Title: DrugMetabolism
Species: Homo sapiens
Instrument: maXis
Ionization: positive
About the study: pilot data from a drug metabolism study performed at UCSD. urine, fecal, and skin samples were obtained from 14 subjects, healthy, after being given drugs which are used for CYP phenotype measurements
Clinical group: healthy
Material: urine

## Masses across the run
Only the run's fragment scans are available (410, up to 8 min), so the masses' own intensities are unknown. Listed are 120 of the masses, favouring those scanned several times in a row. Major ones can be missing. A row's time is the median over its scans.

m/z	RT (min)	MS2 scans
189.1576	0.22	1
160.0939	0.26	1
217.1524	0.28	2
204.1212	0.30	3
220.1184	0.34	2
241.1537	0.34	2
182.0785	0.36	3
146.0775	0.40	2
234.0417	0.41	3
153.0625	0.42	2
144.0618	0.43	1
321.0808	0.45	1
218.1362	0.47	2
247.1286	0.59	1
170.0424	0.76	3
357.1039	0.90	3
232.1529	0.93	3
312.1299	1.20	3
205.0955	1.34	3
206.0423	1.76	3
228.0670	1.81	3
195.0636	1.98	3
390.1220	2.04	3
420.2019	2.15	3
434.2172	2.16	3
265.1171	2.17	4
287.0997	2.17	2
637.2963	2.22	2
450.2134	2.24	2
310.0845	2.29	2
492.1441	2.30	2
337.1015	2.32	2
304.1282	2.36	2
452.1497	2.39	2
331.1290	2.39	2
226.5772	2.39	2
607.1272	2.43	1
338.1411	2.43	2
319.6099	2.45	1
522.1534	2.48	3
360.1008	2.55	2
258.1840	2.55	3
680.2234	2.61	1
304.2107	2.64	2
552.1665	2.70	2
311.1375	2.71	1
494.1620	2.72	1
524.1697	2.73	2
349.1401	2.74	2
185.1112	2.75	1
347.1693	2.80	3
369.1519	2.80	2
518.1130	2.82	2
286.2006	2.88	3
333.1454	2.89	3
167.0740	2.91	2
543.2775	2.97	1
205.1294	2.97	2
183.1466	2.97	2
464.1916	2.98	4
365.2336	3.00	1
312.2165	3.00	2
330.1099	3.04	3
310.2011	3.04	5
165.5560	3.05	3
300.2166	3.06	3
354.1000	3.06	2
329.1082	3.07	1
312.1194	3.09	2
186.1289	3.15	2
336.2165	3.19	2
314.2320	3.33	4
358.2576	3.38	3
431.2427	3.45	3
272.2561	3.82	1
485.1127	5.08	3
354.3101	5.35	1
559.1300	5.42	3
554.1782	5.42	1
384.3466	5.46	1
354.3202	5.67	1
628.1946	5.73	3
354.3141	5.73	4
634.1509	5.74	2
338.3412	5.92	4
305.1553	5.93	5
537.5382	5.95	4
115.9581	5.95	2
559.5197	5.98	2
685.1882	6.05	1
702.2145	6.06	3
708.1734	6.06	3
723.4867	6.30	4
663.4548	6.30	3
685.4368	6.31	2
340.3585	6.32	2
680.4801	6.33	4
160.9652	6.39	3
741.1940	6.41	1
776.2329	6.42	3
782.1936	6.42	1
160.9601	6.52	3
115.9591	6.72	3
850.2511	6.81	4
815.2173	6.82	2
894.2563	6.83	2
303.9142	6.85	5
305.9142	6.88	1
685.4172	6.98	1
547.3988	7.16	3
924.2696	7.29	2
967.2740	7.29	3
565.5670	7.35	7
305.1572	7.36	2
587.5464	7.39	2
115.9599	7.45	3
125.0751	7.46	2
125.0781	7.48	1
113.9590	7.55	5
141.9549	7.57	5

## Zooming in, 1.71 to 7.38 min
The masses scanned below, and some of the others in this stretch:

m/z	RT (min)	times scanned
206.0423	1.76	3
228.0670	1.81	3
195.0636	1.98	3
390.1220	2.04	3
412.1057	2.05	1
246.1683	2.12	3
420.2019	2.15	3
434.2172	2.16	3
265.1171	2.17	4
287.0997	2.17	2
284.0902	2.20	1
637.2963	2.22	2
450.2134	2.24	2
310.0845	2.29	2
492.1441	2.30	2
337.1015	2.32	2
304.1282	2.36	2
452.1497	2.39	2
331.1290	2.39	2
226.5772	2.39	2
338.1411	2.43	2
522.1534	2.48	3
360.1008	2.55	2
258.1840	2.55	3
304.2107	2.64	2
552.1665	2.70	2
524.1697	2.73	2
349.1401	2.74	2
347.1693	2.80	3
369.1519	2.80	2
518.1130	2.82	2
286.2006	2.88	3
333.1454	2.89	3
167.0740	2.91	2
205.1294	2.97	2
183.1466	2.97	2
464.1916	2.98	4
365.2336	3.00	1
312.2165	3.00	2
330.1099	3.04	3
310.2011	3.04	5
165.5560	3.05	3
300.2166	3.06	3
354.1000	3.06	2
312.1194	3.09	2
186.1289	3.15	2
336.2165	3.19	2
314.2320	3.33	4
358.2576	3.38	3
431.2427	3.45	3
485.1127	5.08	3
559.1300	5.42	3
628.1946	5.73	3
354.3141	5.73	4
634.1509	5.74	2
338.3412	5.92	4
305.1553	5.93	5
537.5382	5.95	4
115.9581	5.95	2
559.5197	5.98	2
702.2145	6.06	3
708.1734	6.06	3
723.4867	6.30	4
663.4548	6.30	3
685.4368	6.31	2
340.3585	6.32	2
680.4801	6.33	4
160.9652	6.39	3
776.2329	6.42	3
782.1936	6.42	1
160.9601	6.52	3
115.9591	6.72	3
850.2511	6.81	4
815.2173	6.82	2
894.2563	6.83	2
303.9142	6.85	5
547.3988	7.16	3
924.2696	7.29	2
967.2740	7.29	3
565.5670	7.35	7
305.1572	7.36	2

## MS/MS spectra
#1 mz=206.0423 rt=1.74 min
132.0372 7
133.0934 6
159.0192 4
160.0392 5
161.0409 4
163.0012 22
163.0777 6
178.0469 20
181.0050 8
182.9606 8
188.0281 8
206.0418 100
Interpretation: Tentative composition C10H8NO4+. This scan alone may not settle the call.

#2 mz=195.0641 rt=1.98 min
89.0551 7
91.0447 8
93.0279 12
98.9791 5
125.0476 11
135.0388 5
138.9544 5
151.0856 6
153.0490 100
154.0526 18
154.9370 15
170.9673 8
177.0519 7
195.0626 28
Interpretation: Ion formula C10H11O4+; adduct and structure open. This scan alone may not settle the call. Some main peaks are unassigned, so the spectrum may be mixed.

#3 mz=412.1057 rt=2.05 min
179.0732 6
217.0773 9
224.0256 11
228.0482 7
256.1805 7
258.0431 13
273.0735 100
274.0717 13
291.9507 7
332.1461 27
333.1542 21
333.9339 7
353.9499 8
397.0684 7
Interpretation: Tentative composition C16H23NNaO8S+. Another ion of the same compound would help confirm this. Confidence 0.82.
Annotated peaks:
- 179.0732 = C7H15O3S+
- 258.0431 = C10H12NO5S+
- 332.1461 = C16H23NNaO5+ (loss of SO3)

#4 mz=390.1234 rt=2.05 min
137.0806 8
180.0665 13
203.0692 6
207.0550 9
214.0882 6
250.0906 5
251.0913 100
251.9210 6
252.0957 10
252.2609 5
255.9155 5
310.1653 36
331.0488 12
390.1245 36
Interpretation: Tentative composition C16H24NO8S+. This scan alone may not settle the call. Confidence 0.87.
Annotated peaks:
- 137.0806 = C5H13O4+
- 203.0692 = C12H11O3+
- 214.0882 = C10H16NO2S+
- 310.1653 = C16H24NO5+ (loss of SO3)
- 331.0488 = C13H15O8S+ (loss of C3H9N)
- 390.1245 = C16H24NO8S+ precursor
Structure candidates for C16H24NO8S [M]+, most likely first:
- COc1cc(C=CC(=O)OCC[N+](C)(C)C)cc(OC)c1OS(=O)(=O)O (in silico): 0.12
- not listed: 0.88

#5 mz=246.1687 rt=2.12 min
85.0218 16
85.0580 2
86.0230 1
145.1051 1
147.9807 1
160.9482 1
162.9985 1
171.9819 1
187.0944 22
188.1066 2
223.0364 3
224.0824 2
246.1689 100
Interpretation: Ion formula C12H24NO4+; adduct and structure open. This scan alone may not settle the call. Confidence 0.97.
Annotated peaks:
- 187.0944 = C9H15O4+ (loss of C3H9N)
- 246.1689 = C12H24NO4+ precursor

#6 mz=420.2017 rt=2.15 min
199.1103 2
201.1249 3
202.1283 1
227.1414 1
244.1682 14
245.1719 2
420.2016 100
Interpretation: [M+H]+ of C22H29NO7; a weak lead is O=C(O)C1OC(Oc2ccc3c(c2)C24CCCCC2C(C3)NCC4)C(O)C(O)C1O or something close to it. Confidence 0.68. Likely class: Morphinans.
Annotated peaks:
- 199.1103 = C14H15O+
- 201.1249 = C14H17O+
- 227.1414 = C16H19O+
- 244.1682 = C16H22NO+
- 420.2016 = C22H30NO7+ precursor

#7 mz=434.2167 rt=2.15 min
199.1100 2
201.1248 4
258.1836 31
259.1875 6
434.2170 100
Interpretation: [M+H]+ of C23H31NO7; a weak lead is dextrorphan O-glucuronide, CN1CCC23CCCCC2C1Cc1ccc(OC2OC(C(=O)O)C(O)C(O)C2O)cc13 or something close to it. Confidence 0.68. Likely class: Morphinans.
Annotated peaks:
- 199.1100 = C14H15O+
- 201.1248 = C14H17O+
- 258.1836 = C17H24NO+
- 434.2170 = C23H32NO7+ precursor

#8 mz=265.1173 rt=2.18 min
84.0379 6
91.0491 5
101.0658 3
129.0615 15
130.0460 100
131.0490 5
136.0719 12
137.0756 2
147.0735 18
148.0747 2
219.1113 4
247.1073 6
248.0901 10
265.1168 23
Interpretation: C13H16N2O4, seen as [M+H]+; assigned to Phenylacetylglutamine, NC(=O)CCC(NC(=O)Cc1ccccc1)C(=O)O. Some main peaks are unassigned, so the spectrum may be mixed.

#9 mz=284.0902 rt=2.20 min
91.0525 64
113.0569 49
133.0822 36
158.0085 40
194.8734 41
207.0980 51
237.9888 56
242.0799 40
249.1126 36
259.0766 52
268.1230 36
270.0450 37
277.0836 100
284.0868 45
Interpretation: Neutral losses: C2H2O to 242.0799.

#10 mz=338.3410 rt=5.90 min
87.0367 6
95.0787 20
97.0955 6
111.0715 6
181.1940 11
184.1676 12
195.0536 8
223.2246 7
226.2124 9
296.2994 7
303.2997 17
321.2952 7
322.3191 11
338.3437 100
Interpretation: Ion formula C22H44NO+; adduct and structure open. This scan alone may not settle the call.

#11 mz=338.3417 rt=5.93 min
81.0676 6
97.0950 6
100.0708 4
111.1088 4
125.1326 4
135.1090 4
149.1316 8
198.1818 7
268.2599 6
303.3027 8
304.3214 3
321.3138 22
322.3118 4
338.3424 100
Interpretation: Tentative composition C22H44NO+.

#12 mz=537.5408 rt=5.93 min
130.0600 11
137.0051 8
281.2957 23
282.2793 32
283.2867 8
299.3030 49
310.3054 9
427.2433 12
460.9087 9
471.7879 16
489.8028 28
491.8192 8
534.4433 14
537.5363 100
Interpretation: Ion formula C34H69N2O2+; adduct and structure open. This scan alone may not settle the call.

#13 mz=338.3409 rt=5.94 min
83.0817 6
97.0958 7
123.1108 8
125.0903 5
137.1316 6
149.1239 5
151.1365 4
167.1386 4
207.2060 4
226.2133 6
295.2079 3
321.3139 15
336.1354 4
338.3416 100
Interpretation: Tentatively the lipid FA 22:1 amide (C22H43NO, [M+H]+).

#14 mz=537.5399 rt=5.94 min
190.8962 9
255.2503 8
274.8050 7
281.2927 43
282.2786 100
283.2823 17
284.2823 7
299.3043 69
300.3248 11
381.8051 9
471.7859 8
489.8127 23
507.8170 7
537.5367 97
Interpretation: [M+H]+ of C34H68N2O2; a weak lead is N-[2-(hexadecanoylamino)ethyl]hexadecanamide, CCCCCCCCCCCCCCCC(=O)NCCNC(=O)CCCCCCCCCCCCCCC or something close to it. Confidence 0.60. Likely class: Fatty Acyls. This scan alone may not settle the call.
Annotated peaks:
- 281.2927 = C18H37N2+
- 282.2786 = C18H36NO+
- 299.3043 = C18H39N2O+
- 300.3248 = C19H42NO+
- 537.5367 = C34H69N2O2+ precursor

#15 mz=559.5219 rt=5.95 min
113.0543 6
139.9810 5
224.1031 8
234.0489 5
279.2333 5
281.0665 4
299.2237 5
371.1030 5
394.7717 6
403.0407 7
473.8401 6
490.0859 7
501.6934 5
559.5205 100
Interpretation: Elutes with scan 14, and the two masses fit one molecule, C34H68N2O2, as [M+H]+ there and [M+Na]+ here. So this ion is probably C34H68N2NaO2+.

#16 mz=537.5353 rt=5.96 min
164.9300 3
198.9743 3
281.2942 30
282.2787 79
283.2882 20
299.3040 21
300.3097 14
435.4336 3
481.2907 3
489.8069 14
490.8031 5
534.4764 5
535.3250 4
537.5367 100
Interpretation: [M+H]+ of C34H68N2O2; a weak lead is N-[2-(hexadecanoylamino)ethyl]hexadecanamide, CCCCCCCCCCCCCCCC(=O)NCCNC(=O)CCCCCCCCCCCCCCC or something close to it. Confidence 0.68. Likely class: Fatty Acyls.
Annotated peaks:
- 281.2942 = C18H37N2+
- 282.2787 = C18H36NO+
- 299.3040 = C18H39N2O+
- 537.5367 = C34H69N2O2+ precursor

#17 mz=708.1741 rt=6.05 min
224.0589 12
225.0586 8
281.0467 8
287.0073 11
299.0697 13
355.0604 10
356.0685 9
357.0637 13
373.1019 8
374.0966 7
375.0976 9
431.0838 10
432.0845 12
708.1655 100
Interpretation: Formula candidates: C29H35NNaO18+, score 0.09.

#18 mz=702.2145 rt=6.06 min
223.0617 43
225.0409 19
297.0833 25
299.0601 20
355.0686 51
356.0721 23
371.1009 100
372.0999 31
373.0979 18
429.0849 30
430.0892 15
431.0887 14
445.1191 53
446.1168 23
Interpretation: Likely siloxane background ion. Confidence 0.95.

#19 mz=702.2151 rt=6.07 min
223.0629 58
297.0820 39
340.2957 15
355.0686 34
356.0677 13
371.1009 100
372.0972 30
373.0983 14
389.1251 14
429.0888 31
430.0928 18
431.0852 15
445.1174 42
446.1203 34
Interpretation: Likely siloxane background ion. Confidence 0.95.

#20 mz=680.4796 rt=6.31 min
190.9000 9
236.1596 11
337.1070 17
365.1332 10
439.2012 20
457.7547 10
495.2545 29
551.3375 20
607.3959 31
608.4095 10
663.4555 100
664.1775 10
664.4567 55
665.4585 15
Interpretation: [M+NH4]+ of C42H63O4P, probably Tris(2,4-di-tert-butylphenyl)phosphate, CC(C)(C)c1ccc(OP(=O)(Oc2ccc(C(C)(C)C)cc2C(C)(C)C)Oc2ccc(C(C)(C)C)cc2C(C)(C)C)c(C(C)(C)C)c1. Confidence 0.81.
Annotated peaks:
- 439.2012 = C26H32O4P+
- 663.4555 = C42H64O4P+ (loss of NH3)
Structure candidates for C42H63O4P [M+NH4]+, most likely first:
- Tris(2,4-di-tert-butylphenyl)phosphate, CC(C)(C)c1ccc(OP(=O)(Oc2ccc(C(C)(C)C)cc2C(C)(C)C)Oc2ccc(C(C)(C)C)cc2C(C)(C)C)c(C(C)(C)C)c1: 0.81
- not listed: 0.19

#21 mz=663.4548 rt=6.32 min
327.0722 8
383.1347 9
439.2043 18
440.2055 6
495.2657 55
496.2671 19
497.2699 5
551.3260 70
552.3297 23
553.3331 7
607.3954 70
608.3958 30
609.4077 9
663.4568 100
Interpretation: Elutes with scan 20, and together they fit one molecule, C42H63O4P, as [M+NH4]+ there and [M+H]+ here. [M+H]+, C42H63O4P, CC(C)(C)c1ccc(OP(=O)(Oc2ccc(C(C)(C)C)cc2C(C)(C)C)Oc2ccc(C(C)(C)C)cc2C(C)(C)C)c(C(C)(C)C)c1, Tris(2,4-di-tert-butylphenyl)phosphate [level 2]. Compound class: Organic phosphoric acids and derivatives.
Annotated peaks:
- 439.2043 = C26H32O4P+
- 495.2657 = C30H40O4P+
- 551.3260 = C34H48O4P+
- 663.4568 = C42H64O4P+ precursor

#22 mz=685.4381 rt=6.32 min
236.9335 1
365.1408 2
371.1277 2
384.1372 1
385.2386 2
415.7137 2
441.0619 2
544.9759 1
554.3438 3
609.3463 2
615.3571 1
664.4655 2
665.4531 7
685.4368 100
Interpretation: Elutes with scan 20, and together they fit one molecule, C42H63O4P, as [M+NH4]+ there and [M+Na]+ here. That would make the ion C42H63NaO4P+.

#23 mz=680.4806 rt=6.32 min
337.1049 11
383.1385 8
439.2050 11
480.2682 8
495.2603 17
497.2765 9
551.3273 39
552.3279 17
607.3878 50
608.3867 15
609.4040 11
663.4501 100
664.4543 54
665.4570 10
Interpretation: Tentatively Tris(2,4-di-tert-butylphenyl)phosphate, CC(C)(C)c1ccc(OP(=O)(Oc2ccc(C(C)(C)C)cc2C(C)(C)C)Oc2ccc(C(C)(C)C)cc2C(C)(C)C)c(C(C)(C)C)c1 (C42H63O4P, [M+NH4]+). Confidence 0.62.
Annotated peaks:
- 383.1385 = C22H24O4P+
- 439.2050 = C26H32O4P+
- 480.2682 = C29H39NO3P+
- 495.2603 = C30H40O4P+
- 497.2765 = C30H42O4P+
- 551.3273 = C34H48O4P+
- 607.3878 = C38H56O4P+ (loss of C4H11N)
- 608.3867 = C37H55NO4P+ (loss of C5H12)
- 609.4040 = C38H58O4P+ (loss of C4H9N)
- 663.4501 = C42H64O4P+ (loss of NH3)
Structure candidates for C42H63O4P [M+NH4]+, most likely first:
- Tris(2,4-di-tert-butylphenyl)phosphate, CC(C)(C)c1ccc(OP(=O)(Oc2ccc(C(C)(C)C)cc2C(C)(C)C)Oc2ccc(C(C)(C)C)cc2C(C)(C)C)c(C(C)(C)C)c1: 0.62
- not listed: 0.38

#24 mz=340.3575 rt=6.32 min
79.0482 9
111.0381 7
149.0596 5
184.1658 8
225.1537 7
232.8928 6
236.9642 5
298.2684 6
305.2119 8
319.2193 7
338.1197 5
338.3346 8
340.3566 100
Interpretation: Tentative composition C22H46NO+. This scan alone may not settle the call.

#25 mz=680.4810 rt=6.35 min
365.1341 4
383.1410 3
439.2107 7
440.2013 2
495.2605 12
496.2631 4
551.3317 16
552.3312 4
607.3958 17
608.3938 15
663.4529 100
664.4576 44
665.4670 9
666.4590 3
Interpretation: [M+NH4]+ of C42H63O4P, probably Tris(2,4-di-tert-butylphenyl)phosphate, CC(C)(C)c1ccc(OP(=O)(Oc2ccc(C(C)(C)C)cc2C(C)(C)C)Oc2ccc(C(C)(C)C)cc2C(C)(C)C)c(C(C)(C)C)c1. Confidence 0.75. Likely class: Organic phosphoric acids and derivatives.
Annotated peaks:
- 495.2605 = C30H40O4P+
- 551.3317 = C34H48O4P+
- 663.4529 = C42H64O4P+ (loss of NH3)
Structure candidates for C42H63O4P [M+NH4]+, most likely first:
- Tris(2,4-di-tert-butylphenyl)phosphate, CC(C)(C)c1ccc(OP(=O)(Oc2ccc(C(C)(C)C)cc2C(C)(C)C)Oc2ccc(C(C)(C)C)cc2C(C)(C)C)c(C(C)(C)C)c1: 0.75
- not listed: 0.25

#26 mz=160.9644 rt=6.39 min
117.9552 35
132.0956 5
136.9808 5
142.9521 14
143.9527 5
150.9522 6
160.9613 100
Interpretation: Tentative composition CH2N2NaO4S+. Confidence 0.67.

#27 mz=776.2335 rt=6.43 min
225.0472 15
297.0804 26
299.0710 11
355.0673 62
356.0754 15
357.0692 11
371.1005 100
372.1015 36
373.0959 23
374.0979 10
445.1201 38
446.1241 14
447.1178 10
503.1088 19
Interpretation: Likely siloxane background ion. This scan alone may not settle the call. Confidence 0.93.

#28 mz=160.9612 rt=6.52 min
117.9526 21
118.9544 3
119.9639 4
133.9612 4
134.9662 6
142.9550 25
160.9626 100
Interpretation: Likely inorganic or metal-containing ion. This scan alone may not settle the call. Confidence 0.78.

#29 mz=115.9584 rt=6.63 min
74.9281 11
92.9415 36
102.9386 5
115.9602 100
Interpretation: Likely inorganic or metal-containing ion. Confidence 0.80.

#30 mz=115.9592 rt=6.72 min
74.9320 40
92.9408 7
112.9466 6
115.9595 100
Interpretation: Likely inorganic or metal-containing ion. This scan alone may not settle the call. Confidence 0.78.

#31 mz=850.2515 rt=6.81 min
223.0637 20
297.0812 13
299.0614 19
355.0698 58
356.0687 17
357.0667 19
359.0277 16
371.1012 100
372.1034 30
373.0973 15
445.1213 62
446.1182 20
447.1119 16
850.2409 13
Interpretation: Likely siloxane background ion. This scan alone may not settle the call. Confidence 0.93.

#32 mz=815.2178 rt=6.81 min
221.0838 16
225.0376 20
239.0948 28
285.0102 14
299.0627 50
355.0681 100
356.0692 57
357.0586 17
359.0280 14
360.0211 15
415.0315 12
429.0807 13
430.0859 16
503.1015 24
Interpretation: Likely siloxane background ion. Confidence 0.95.

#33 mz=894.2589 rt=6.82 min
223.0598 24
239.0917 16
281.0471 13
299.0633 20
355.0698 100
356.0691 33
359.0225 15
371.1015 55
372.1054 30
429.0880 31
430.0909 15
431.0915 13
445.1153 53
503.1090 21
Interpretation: Likely siloxane background ion. Confidence 0.95.

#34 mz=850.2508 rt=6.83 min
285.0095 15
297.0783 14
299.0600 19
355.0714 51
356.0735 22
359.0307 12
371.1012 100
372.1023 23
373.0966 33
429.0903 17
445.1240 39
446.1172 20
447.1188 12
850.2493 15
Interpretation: Likely siloxane background ion. This scan alone may not settle the call. Confidence 0.93.

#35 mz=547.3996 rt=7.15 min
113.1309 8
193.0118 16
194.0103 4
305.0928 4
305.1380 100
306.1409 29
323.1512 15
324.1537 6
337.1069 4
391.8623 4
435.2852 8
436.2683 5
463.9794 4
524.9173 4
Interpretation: Likely formula C33H54O6 ([M+H]+, ion C33H55O6+). This scan alone may not settle the call. Confidence 0.84.
Annotated peaks:
- 113.1309 = C8H17+
- 193.0118 = C9H5O5+
- 305.1380 = C17H21O5+

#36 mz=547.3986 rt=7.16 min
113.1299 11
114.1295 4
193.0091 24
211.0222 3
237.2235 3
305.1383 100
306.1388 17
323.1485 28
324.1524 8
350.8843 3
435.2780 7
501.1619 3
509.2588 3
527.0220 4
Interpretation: Likely formula C33H54O6 ([M+H]+, ion C33H55O6+). This scan alone may not settle the call. Confidence 0.84.
Annotated peaks:
- 305.1383 = C17H21O5+
- 323.1485 = C17H23O6+

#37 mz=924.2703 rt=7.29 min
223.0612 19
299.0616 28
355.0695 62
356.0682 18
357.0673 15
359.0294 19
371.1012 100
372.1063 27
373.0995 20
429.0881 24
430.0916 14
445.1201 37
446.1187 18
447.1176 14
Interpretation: Likely siloxane background ion. This scan alone may not settle the call. Confidence 0.93.

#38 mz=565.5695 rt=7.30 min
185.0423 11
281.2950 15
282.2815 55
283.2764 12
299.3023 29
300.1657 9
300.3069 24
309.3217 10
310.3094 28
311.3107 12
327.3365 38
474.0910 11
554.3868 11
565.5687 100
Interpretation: Ion formula C36H73N2O2+; adduct and structure open. This scan alone may not settle the call.

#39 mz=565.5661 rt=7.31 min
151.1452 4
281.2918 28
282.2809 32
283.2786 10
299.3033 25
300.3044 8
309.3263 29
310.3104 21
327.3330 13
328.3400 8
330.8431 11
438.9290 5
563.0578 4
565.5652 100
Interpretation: Tentative composition C36H73N2O2+. Confidence 0.56.
Annotated peaks:
- 281.2918 = C18H37N2+
- 299.3033 = C18H39N2O+
- 309.3263 = C20H41N2+
- 310.3104 = C20H40NO+
- 327.3330 = C20H43N2O+
- 565.5652 = C36H73N2O2+ precursor
Structure candidates for C36H72N2O2 [M+H]+, most likely first:
- N-[2-(hexadecanoylamino)ethyl]octadecanamide, CCCCCCCCCCCCCCCCCC(=O)NCCNC(=O)CCCCCCCCCCCCCCC: 0.40
- not listed: 0.60

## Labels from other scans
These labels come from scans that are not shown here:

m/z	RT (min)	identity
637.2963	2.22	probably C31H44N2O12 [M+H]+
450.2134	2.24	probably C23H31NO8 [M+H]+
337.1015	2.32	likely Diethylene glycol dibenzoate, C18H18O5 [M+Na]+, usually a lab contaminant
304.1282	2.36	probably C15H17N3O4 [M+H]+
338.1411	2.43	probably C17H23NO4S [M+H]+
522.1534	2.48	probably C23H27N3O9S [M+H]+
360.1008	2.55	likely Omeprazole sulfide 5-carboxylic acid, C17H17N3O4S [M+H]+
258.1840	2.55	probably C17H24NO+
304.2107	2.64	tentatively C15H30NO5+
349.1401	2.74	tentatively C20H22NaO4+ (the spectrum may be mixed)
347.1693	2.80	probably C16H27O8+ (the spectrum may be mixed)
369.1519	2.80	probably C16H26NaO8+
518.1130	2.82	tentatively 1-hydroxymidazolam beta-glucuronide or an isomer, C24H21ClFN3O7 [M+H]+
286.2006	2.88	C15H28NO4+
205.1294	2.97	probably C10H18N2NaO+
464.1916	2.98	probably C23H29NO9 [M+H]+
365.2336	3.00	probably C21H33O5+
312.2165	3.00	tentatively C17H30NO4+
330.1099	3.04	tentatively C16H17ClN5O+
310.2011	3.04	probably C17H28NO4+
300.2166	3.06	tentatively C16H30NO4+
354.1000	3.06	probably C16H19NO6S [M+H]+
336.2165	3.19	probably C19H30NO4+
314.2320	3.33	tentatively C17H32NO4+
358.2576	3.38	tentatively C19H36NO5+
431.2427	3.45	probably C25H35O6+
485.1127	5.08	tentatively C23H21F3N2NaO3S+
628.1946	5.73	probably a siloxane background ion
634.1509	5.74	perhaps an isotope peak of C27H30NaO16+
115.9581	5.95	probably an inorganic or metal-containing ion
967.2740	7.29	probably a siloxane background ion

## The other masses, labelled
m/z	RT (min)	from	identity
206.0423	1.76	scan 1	tentatively C10H8NO4+
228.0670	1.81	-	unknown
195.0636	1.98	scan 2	probably C10H11O4+ (the spectrum may be mixed)
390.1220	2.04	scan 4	tentatively C16H24NO8S+
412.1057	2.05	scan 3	tentatively C16H23NNaO8S+
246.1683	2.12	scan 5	probably C12H24NO4+
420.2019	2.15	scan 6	tentatively O=C(O)C1OC(Oc2ccc3c(c2)C24CCCCC2C(C3)NCC4)C(O)C(O)C1O or an isomer, C22H29NO7 [M+H]+
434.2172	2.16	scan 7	tentatively dextrorphan O-glucuronide or an isomer, C23H31NO7 [M+H]+
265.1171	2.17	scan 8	likely Phenylacetylglutamine, C13H16N2O4 [M+H]+ (the spectrum may be mixed)
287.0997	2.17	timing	probably [M+Na]+ of the molecule that gives 265.1171 (likely Phenylacetylglutamine)
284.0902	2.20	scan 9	unknown
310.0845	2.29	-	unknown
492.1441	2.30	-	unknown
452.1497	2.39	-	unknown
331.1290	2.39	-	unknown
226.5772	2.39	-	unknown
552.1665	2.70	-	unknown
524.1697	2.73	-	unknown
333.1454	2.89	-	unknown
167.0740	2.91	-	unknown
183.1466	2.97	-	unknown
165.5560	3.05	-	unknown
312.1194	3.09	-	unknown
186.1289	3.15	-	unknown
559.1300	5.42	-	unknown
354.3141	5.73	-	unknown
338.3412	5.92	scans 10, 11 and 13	tentatively FA 22:1 amide, C22H43NO [M+H]+, usually a lab contaminant
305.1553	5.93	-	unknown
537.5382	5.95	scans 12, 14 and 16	tentatively N-[2-(hexadecanoylamino)ethyl]hexadecanamide or an isomer, C34H68N2O2 [M+H]+, usually a lab contaminant
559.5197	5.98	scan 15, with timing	probably [M+Na]+ of the molecule that gives 537.5382 (tentatively N-[2-(hexadecanoylamino)ethyl]hexadecanamide or an isomer), usually a lab contaminant
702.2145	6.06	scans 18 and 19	probably a siloxane background ion
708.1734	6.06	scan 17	unknown
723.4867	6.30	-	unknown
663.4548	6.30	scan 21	putatively Tris(2,4-di-tert-butylphenyl)phosphate, C42H63O4P [M+H]+, usually a lab contaminant
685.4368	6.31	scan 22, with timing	probably [M+Na]+ of the molecule that gives 663.4548 (putatively Tris(2,4-di-tert-butylphenyl)phosphate), usually a lab contaminant
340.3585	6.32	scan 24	tentatively C22H46NO+
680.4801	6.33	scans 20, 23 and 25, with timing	probably [M+NH4]+ of the molecule that gives 663.4548 (putatively Tris(2,4-di-tert-butylphenyl)phosphate), usually a lab contaminant
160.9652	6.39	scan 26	tentatively CH2N2NaO4S+
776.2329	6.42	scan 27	probably a siloxane background ion
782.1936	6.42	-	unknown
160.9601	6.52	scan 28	probably an inorganic or metal-containing ion
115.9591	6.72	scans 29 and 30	probably an inorganic or metal-containing ion
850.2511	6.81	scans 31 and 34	probably a siloxane background ion
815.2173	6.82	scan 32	probably a siloxane background ion
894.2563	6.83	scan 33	probably a siloxane background ion
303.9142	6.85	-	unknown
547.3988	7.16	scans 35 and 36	probably C33H54O6 [M+H]+
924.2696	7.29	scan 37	probably a siloxane background ion
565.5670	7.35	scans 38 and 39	probably C36H73N2O2+
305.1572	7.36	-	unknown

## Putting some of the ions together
- At 2.17 min, 2 masses probably come from one molecule, likely Phenylacetylglutamine (C13H16N2O4): 265.1171 [M+H]+ and 287.0997 [M+Na]+.
- At 5.95 min, 2 masses probably come from one molecule, tentatively N-[2-(hexadecanoylamino)ethyl]hexadecanamide or an isomer (C34H68N2O2), usually a lab contaminant: 537.5382 [M+H]+ and 559.5197 [M+Na]+.
- At 6.30 min, 3 masses probably come from one molecule, putatively Tris(2,4-di-tert-butylphenyl)phosphate (C42H63O4P), usually a lab contaminant: 663.4548 [M+H]+, 685.4368 [M+Na]+ and 680.4801 [M+NH4]+.